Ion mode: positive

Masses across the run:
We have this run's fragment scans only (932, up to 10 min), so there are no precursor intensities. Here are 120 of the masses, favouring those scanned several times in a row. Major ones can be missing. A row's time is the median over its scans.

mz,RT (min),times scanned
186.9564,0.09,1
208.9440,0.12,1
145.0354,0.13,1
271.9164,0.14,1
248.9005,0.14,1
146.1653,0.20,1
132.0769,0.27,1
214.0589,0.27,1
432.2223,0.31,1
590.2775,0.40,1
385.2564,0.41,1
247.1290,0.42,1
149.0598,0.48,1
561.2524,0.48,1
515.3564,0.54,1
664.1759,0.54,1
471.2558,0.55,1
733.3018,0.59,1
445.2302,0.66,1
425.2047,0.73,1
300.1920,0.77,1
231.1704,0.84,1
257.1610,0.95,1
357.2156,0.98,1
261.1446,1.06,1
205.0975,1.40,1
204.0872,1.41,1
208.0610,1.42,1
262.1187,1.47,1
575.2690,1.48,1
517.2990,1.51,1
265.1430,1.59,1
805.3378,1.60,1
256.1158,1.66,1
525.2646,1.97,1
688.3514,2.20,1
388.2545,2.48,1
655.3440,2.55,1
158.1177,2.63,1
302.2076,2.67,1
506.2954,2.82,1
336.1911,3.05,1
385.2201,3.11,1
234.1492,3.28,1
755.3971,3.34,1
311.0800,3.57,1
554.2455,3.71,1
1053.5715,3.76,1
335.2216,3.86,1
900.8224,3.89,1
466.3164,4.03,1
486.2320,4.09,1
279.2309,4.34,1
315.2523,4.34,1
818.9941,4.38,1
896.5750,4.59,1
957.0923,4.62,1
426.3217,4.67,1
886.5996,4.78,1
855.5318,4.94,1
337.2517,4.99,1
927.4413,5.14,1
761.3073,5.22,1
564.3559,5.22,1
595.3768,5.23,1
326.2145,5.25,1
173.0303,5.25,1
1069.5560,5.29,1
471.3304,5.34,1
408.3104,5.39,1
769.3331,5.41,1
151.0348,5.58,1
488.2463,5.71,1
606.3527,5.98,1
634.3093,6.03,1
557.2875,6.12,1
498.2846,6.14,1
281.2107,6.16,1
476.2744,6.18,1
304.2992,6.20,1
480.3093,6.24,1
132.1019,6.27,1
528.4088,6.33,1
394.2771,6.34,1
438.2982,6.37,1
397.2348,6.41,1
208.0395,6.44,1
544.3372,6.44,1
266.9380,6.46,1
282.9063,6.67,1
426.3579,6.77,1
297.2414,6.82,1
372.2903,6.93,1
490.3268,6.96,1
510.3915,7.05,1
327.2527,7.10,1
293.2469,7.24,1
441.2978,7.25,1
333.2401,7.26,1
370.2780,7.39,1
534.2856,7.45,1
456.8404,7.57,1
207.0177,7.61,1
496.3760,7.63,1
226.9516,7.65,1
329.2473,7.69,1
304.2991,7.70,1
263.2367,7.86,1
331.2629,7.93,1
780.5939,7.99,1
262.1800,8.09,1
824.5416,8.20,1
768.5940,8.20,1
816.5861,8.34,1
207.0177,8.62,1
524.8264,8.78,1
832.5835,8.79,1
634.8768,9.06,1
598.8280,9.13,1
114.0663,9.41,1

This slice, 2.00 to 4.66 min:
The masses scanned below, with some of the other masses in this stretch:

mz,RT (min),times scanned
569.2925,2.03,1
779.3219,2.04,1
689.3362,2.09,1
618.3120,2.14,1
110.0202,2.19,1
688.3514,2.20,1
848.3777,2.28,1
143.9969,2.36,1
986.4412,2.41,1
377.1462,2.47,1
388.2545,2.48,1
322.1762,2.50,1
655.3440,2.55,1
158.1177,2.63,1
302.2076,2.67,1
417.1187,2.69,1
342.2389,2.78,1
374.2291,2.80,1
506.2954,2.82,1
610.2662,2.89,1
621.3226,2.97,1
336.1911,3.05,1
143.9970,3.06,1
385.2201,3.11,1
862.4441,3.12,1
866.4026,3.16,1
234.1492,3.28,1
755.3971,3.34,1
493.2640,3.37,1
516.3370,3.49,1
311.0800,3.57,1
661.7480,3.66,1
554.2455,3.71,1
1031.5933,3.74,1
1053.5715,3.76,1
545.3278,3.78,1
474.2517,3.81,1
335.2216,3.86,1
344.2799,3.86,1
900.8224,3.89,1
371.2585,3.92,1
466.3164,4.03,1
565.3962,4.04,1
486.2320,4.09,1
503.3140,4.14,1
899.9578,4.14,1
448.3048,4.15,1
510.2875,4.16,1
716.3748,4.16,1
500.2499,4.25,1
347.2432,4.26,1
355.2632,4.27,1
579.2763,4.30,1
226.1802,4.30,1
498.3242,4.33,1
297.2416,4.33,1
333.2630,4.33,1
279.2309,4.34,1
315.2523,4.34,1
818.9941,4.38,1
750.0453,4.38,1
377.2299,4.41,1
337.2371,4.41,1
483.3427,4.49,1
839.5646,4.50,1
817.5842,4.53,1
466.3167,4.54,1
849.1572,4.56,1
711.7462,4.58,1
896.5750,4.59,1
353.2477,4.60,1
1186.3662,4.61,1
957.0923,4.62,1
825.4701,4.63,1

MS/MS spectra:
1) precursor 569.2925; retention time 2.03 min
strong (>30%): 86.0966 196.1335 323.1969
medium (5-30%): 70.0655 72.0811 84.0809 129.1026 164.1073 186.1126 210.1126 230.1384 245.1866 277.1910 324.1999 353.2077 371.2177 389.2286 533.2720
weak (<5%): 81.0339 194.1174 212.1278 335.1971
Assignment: Mass differences fit C12H20O10 to 245.1866. By mass alone: 164.1073 C10H14NO+, 129.1026 C6H13N2O+, 86.0966 C5H12N+, 84.0809 C5H10N+, 70.0655 C4H8N+. Often a marker: 86.0966 (leucine or isoleucine immonium), 70.0655 (proline immonium); isomers are possible. Formula candidates: C25H41N6O9+ 0.09. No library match.

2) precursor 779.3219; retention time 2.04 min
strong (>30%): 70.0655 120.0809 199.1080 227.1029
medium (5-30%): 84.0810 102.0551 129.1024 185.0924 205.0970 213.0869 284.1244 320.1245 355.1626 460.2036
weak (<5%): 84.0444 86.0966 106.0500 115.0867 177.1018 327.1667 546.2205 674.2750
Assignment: Fragment formulas: 120.0809 C8H10N+, 70.0655 C4H8N+. Ion formula probably C33H47N8O14+.

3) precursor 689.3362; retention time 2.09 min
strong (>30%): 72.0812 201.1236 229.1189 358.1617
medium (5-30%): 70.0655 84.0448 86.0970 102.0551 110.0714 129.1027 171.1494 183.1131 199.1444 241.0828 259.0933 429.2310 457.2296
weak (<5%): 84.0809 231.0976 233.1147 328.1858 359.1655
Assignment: By mass alone: 171.1494 C9H19N2O+, 102.0551 C4H8NO2+, 86.0970 C5H12N+, 72.0812 C4H10N+, 70.0655 C4H8N+. Often a marker: 70.0655 (proline immonium); isomers are possible. No confident formula. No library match.

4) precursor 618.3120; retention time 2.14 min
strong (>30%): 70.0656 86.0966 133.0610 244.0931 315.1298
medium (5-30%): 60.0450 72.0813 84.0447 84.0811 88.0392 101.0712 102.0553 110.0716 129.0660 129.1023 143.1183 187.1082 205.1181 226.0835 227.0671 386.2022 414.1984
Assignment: Fragments: 244.0931 C9H14N3O5+, 133.0610 C4H9N2O3+, 70.0656 C4H8N+. C25H44N7O11+; most likely C25H43N7O11 as [M+H]+. No structure assigned.
Chance of each structure for C25H43N7O11 [M+H]+:
  CC(NC(=O)C(CCC(N)=O)NC(=O)C(N)CC(=O)O)C(=O)NC(C(=O)NC(CO)C(=O)NC(C(=O)O)C(C)C)C(C)C (in silico): 0.15
  none of these: 0.85

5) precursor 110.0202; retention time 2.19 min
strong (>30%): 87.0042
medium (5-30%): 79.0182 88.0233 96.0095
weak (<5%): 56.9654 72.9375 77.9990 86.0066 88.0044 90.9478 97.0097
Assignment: Likely inorganic or metal-containing ion. A better scan would help confirm this.

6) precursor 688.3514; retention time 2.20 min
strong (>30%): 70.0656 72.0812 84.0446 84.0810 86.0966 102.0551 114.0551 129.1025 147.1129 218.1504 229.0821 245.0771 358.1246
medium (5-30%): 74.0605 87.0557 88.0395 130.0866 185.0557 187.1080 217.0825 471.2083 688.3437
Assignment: Fragment formulas: 245.0771 C9H13N2O6+, 86.0966 C5H12N+, 72.0812 C4H10N+. Ion formula probably C29H50N7O12+.

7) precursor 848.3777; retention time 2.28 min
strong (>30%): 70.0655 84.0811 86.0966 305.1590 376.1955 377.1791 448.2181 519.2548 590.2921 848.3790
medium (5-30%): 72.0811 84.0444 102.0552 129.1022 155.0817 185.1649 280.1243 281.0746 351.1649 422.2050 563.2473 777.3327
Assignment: Ion formula probably C35H55N9NaO14+. Another ion of the same compound would help confirm this.

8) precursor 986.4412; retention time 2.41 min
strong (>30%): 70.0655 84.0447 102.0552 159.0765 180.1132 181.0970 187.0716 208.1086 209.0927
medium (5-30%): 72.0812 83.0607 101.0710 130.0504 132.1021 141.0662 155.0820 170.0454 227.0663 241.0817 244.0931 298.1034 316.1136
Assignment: By mass alone: 159.0765 C6H11N2O3+, 102.0552 C4H8NO2+, 84.0447 C4H6NO+, 83.0607 C4H7N2+, 70.0655 C4H8N+. Often a marker: 84.0447 (glutamate or glutamine fragment), 70.0655 (proline immonium); isomers are possible. No confident formula. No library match.

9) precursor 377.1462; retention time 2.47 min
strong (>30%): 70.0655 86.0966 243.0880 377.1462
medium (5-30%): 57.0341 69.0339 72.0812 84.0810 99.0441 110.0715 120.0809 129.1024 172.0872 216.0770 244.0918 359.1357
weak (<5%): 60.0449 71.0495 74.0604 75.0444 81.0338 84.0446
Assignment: Peaks explained: 243.0880 C12H11N4O2+, 120.0809 C8H10N+, 86.0966 C5H12N+, 72.0812 C4H10N+, 70.0655 C4H8N+, 69.0339 C4H5O+. Likely Riboflavin, Cc1cc2nc3c(=O)[nH]c(=O)nc-3n(CC(O)C(O)C(O)CO)c2cc1C (C17H20N4O6, [M+H]+).
Chance of each structure for C17H20N4O6 [M+H]+:
  Riboflavin, Cc1cc2nc3c(=O)[nH]c(=O)nc-3n(CC(O)C(O)C(O)CO)c2cc1C: 0.88
  none of these: 0.12

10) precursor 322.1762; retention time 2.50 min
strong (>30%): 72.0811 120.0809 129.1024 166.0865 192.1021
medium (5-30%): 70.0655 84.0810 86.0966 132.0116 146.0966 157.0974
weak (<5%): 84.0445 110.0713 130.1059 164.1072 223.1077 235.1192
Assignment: Peaks explained: 129.1024 C6H13N2O+, 120.0809 C8H10N+, 72.0811 C4H10N+. Tentatively Val-Gly-Phe, CC(C)C(N)C(=O)NCC(=O)NC(Cc1ccccc1)C(=O)O or a related isomer (C16H23N3O4, [M+H]+). Likely class: Polypeptides.

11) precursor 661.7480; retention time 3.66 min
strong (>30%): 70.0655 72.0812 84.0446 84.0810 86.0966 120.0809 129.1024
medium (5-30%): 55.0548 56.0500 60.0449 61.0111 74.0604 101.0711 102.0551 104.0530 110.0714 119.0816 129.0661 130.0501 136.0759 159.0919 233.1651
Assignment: By mass alone: 129.1024 C6H13N2O+, 120.0809 C8H10N+, 86.0966 C5H12N+, 84.0810 C5H10N+, 72.0812 C4H10N+. Often a marker: 120.0809 (phenylalanine immonium), 86.0966 (leucine or isoleucine immonium), 84.0810 (lysine or pipecolate immonium); isomers are possible. No confident formula. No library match.

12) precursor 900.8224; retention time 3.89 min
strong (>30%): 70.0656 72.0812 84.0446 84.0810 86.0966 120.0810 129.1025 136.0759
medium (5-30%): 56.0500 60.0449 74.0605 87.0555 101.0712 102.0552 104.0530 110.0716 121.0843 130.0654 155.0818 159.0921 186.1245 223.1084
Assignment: By mass alone: 129.1025 C6H13N2O+, 120.0810 C8H10N+, 86.0966 C5H12N+, 84.0810 C5H10N+, 70.0656 C4H8N+. Often a marker: 120.0810 (phenylalanine immonium), 86.0966 (leucine or isoleucine immonium), 84.0810 (lysine or pipecolate immonium); isomers are possible. No confident formula. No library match.

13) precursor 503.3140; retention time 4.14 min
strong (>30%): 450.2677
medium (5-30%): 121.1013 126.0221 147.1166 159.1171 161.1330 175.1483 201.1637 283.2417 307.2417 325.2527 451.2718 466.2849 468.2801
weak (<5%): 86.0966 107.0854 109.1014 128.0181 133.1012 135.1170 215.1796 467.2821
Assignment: Fragment formulas: 450.2677 C25H40NO4S+, 325.2527 C23H33O+, 126.0221 C2H8NO3S+. Tentatively CC(CC(=O)NCCS(=O)(=O)O)C1CCC2C3C(O)CC4CC(O)CCC4(C)C3CCC12C (C25H43NO6S, [M+NH4]+).
Chance of each structure for C25H43NO6S [M+NH4]+:
  CC(CC(=O)NCCS(=O)(=O)O)C1CCC2C3C(O)CC4CC(O)CCC4(C)C3CCC12C: 0.60
  CC(CC(=O)NCCS(=O)(=O)O)C1CCC2C1C(C)CC1C2C(O)CC2CC(O)CCC21C: 0.08
  none of these: 0.32

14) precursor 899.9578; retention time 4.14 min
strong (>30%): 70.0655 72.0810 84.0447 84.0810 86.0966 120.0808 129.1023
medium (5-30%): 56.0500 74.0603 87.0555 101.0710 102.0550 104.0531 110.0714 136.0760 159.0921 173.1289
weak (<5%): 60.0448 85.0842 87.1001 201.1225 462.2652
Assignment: By mass alone: 129.1023 C6H13N2O+, 120.0808 C8H10N+, 86.0966 C5H12N+, 84.0810 C5H10N+, 70.0655 C4H8N+. Often a marker: 120.0808 (phenylalanine immonium), 86.0966 (leucine or isoleucine immonium), 84.0810 (lysine or pipecolate immonium); isomers are possible. No confident formula. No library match.

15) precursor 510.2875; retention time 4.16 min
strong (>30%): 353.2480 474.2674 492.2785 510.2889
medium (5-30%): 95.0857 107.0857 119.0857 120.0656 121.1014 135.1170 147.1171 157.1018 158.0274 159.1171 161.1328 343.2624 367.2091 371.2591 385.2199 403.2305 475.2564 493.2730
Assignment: Mass differences fit H2O to 492.2785, 2 H2O to 474.2674. Ion formula probably C27H44NO6S+. A better scan would help confirm this.

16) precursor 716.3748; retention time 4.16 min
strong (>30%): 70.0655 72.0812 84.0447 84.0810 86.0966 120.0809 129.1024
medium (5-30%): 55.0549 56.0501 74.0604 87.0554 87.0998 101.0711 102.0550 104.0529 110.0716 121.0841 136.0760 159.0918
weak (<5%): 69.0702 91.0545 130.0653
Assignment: By mass alone: 120.0809 C8H10N+, 86.0966 C5H12N+, 84.0447 C4H6NO+, 72.0812 C4H10N+, 70.0655 C4H8N+. Often a marker: 120.0809 (phenylalanine immonium), 86.0966 (leucine or isoleucine immonium), 84.0447 (glutamate or glutamine fragment); isomers are possible. Formula candidates: C37H54N3O11+ 0.13. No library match.

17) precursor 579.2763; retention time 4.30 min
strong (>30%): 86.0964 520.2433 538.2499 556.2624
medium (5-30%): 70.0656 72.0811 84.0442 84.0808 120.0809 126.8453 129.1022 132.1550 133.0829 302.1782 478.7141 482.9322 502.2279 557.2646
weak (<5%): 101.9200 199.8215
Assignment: By mass alone: 120.0809 C8H10N+, 86.0964 C5H12N+, 84.0808 C5H10N+, 72.0811 C4H10N+, 70.0656 C4H8N+. Often a marker: 86.0964 (leucine or isoleucine immonium); isomers are possible. No confident formula. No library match.

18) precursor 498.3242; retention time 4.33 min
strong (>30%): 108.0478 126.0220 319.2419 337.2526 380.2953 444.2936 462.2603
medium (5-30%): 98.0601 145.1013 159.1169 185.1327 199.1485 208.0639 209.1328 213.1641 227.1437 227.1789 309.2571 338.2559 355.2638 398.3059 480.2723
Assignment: Mass differences fit 3 H2O to 444.2936. Fragments: 380.2953 C26H38NO+, 337.2526 C24H33O+, 126.0220 C2H8NO3S+, 108.0478 C3H10NOS+. Tentatively CC(CCC(=O)NCCS(C)=O)C1CCC2C3C(O)CC4CC(O)CCC4(C)C3CC(O)C12C (C27H47NO5S, [M+H]+).
Chance of each structure for C27H47NO5S [M+H]+:
  CC(CCC(=O)NCCS(C)=O)C1CCC2C3C(O)CC4CC(O)CCC4(C)C3CC(O)C12C: 0.56
  none of these: 0.44

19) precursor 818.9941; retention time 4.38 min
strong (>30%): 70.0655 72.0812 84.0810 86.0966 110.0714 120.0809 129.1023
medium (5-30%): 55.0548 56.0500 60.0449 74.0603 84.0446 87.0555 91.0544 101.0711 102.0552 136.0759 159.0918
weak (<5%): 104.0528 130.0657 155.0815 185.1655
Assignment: By mass alone: 120.0809 C8H10N+, 86.0966 C5H12N+, 84.0810 C5H10N+, 72.0812 C4H10N+, 70.0655 C4H8N+. Often a marker: 120.0809 (phenylalanine immonium), 86.0966 (leucine or isoleucine immonium), 84.0810 (lysine or pipecolate immonium); isomers are possible. No confident formula. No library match.

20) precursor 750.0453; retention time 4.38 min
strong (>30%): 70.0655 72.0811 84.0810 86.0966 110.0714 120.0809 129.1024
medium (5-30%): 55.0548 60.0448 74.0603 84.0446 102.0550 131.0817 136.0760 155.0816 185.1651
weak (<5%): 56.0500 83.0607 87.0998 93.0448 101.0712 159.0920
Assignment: By mass alone: 110.0714 C5H8N3+, 86.0966 C5H12N+, 84.0810 C5H10N+, 72.0811 C4H10N+, 70.0655 C4H8N+. Often a marker: 110.0714 (histidine immonium), 86.0966 (leucine or isoleucine immonium), 84.0810 (lysine or pipecolate immonium); isomers are possible. No confident formula. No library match.

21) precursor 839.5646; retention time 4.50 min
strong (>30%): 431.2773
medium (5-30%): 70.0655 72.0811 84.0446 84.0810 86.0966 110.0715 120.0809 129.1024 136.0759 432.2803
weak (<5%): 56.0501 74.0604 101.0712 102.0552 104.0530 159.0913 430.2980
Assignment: By mass alone: 86.0966 C5H12N+, 84.0810 C5H10N+, 84.0446 C4H6NO+, 72.0811 C4H10N+, 70.0655 C4H8N+. Often a marker: 86.0966 (leucine or isoleucine immonium), 70.0655 (proline immonium); isomers are possible. No confident formula. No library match.

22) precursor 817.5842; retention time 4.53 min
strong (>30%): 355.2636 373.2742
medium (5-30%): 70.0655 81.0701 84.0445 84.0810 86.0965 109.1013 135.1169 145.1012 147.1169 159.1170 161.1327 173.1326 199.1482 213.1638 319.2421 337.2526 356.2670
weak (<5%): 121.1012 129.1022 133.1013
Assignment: Peaks explained: 373.2742 C24H37O3+, 355.2636 C24H35O2+, 337.2526 C24H33O+, 159.1170 C12H15+. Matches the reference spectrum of Muricholic acid. Formula C24H40O5, ion [2M+H]+, structure CC(CCC(=O)O)C1CCC2C3C(O)C(O)C4CC(O)CCC4(C)C3CCC12C.

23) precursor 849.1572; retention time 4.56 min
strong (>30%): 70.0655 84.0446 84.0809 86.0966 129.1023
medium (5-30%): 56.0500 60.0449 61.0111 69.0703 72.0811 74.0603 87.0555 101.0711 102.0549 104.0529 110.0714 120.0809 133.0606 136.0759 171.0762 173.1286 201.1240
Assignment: By mass alone: 129.1023 C6H13N2O+, 86.0966 C5H12N+, 84.0809 C5H10N+, 84.0446 C4H6NO+, 70.0655 C4H8N+. Often a marker: 86.0966 (leucine or isoleucine immonium), 84.0809 (lysine or pipecolate immonium), 84.0446 (glutamate or glutamine fragment); isomers are possible. No confident formula. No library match.

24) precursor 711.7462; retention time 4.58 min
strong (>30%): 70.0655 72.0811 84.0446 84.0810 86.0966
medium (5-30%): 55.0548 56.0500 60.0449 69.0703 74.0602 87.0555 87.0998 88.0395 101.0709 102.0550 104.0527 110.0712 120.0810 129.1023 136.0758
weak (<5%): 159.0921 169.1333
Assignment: By mass alone: 86.0966 C5H12N+, 84.0810 C5H10N+, 84.0446 C4H6NO+, 72.0811 C4H10N+, 70.0655 C4H8N+. Often a marker: 86.0966 (leucine or isoleucine immonium), 84.0810 (lysine or pipecolate immonium), 84.0446 (glutamate or glutamine fragment); isomers are possible. Formula candidates: C49H95N2+ 0.10. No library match.

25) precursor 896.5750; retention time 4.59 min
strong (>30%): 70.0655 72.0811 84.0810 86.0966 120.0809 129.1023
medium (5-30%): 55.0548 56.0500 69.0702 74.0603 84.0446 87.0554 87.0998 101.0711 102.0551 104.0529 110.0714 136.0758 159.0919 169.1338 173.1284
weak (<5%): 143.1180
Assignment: By mass alone: 129.1023 C6H13N2O+, 86.0966 C5H12N+, 84.0810 C5H10N+, 72.0811 C4H10N+, 70.0655 C4H8N+. Often a marker: 86.0966 (leucine or isoleucine immonium), 84.0810 (lysine or pipecolate immonium), 70.0655 (proline immonium); isomers are possible. No confident formula. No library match.

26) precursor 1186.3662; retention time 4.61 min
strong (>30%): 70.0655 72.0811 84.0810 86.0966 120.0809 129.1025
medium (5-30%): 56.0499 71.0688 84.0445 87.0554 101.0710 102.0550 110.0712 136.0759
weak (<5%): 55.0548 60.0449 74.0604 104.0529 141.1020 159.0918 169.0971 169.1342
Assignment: By mass alone: 129.1025 C6H13N2O+, 86.0966 C5H12N+, 84.0810 C5H10N+, 72.0811 C4H10N+, 70.0655 C4H8N+. Often a marker: 86.0966 (leucine or isoleucine immonium), 84.0810 (lysine or pipecolate immonium), 70.0655 (proline immonium); isomers are possible. No confident formula. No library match.

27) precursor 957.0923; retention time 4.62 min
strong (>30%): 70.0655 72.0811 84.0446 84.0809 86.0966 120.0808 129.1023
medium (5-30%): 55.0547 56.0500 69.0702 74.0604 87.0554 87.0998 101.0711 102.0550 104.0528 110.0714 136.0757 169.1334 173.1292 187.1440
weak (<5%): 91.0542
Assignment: By mass alone: 129.1023 C6H13N2O+, 86.0966 C5H12N+, 84.0809 C5H10N+, 72.0811 C4H10N+, 70.0655 C4H8N+. Often a marker: 86.0966 (leucine or isoleucine immonium), 84.0809 (lysine or pipecolate immonium), 70.0655 (proline immonium); isomers are possible. No confident formula. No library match.

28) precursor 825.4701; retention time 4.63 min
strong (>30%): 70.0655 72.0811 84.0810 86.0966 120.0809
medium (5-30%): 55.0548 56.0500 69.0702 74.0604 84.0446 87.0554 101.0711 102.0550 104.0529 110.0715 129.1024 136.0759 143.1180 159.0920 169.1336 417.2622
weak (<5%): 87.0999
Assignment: By mass alone: 120.0809 C8H10N+, 86.0966 C5H12N+, 84.0810 C5H10N+, 72.0811 C4H10N+, 70.0655 C4H8N+. Often a marker: 120.0809 (phenylalanine immonium), 86.0966 (leucine or isoleucine immonium), 84.0810 (lysine or pipecolate immonium); isomers are possible. No confident formula. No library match.

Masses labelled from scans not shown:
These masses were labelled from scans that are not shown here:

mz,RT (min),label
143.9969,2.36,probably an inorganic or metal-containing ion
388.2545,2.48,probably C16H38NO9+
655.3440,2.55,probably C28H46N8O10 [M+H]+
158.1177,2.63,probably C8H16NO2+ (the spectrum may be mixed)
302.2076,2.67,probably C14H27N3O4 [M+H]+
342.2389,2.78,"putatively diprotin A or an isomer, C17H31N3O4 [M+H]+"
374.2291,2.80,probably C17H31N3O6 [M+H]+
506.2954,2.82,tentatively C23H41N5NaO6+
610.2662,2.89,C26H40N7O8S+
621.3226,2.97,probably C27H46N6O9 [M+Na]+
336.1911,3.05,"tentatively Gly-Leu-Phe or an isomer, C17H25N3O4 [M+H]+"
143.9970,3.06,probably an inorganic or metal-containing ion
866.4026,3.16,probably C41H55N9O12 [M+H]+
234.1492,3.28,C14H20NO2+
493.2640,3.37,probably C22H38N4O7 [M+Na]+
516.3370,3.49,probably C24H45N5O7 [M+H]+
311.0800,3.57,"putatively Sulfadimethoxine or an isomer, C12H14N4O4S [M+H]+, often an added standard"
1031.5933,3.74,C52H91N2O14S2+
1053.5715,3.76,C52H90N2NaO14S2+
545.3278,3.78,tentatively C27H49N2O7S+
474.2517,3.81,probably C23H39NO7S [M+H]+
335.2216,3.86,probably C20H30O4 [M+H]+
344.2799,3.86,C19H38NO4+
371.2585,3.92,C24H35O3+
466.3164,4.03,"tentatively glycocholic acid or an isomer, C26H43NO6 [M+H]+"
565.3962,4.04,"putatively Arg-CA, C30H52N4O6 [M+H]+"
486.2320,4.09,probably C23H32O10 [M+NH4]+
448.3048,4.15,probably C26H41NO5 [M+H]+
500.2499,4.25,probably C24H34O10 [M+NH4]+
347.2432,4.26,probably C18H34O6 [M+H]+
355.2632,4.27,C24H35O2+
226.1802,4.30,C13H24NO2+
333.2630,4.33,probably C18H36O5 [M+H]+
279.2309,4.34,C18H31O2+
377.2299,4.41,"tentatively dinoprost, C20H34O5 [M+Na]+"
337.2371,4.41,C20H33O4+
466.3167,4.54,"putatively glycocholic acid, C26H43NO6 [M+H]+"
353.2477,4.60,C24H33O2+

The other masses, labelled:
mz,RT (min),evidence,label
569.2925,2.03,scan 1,not assigned
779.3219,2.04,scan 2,tentatively C33H47N8O14+
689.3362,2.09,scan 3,not assigned
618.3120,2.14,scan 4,probably C25H43N7O11 [M+H]+
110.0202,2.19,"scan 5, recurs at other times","probably an inorganic or metal-containing ion (perhaps background, or a peak's tail)"
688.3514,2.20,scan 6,tentatively C29H50N7O12+
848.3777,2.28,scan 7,tentatively C35H55N9NaO14+
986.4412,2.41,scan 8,not assigned
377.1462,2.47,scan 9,"likely Riboflavin, C17H20N4O6 [M+H]+"
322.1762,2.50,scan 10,"tentatively Val-Gly-Phe or an isomer, C16H23N3O4 [M+H]+"
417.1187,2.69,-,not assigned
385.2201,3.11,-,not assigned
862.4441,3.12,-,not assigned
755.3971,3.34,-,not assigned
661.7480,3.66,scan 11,not assigned
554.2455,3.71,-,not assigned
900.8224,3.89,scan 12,not assigned
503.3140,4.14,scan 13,"tentatively CC(CC(=O)NCCS(=O)(=O)O)C1CCC2C3C(O)CC4CC(O)CCC4(C)C3CCC12C, C25H43NO6S [M+NH4]+"
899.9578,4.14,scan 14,not assigned
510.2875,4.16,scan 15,tentatively C27H44NO6S+
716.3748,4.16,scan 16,not assigned
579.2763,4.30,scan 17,not assigned
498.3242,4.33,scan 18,"tentatively CC(CCC(=O)NCCS(C)=O)C1CCC2C3C(O)CC4CC(O)CCC4(C)C3CC(O)C12C, C27H47NO5S [M+H]+"
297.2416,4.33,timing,probably [M+H-2H2O]+ of the molecule that gives 333.2630 (C18H36O5)
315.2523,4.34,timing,probably [M+H-H2O]+ of the molecule that gives 333.2630 (C18H36O5)
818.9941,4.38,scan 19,not assigned
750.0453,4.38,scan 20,not assigned
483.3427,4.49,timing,probably [M+NH4]+ of the molecule that gives 466.3167 (putatively glycocholic acid)
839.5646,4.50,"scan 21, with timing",probably [2M+Na]+ of the molecule that gives 817.5842 (putatively Muricholic acid)
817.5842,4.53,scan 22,"putatively Muricholic acid, C24H40O5 [2M+H]+"
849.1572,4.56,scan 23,not assigned
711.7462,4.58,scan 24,not assigned
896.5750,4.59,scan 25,not assigned
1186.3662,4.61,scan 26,not assigned
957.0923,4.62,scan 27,not assigned
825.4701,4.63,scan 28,not assigned

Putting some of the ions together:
- At 4.33 min, 3 masses probably come from one molecule, C18H36O5: 333.2630 [M+H]+, 315.2523 [M+H-H2O]+ and 297.2416 [M+H-2H2O]+.
- At 4.53 min, 2 masses probably come from one molecule, putatively Muricholic acid (C24H40O5): 817.5842 [2M+H]+ and 839.5646 [2M+Na]+.
- At 4.54 min, 2 masses probably come from one molecule, putatively glycocholic acid (C26H43NO6): 466.3167 [M+H]+ and 483.3427 [M+NH4]+.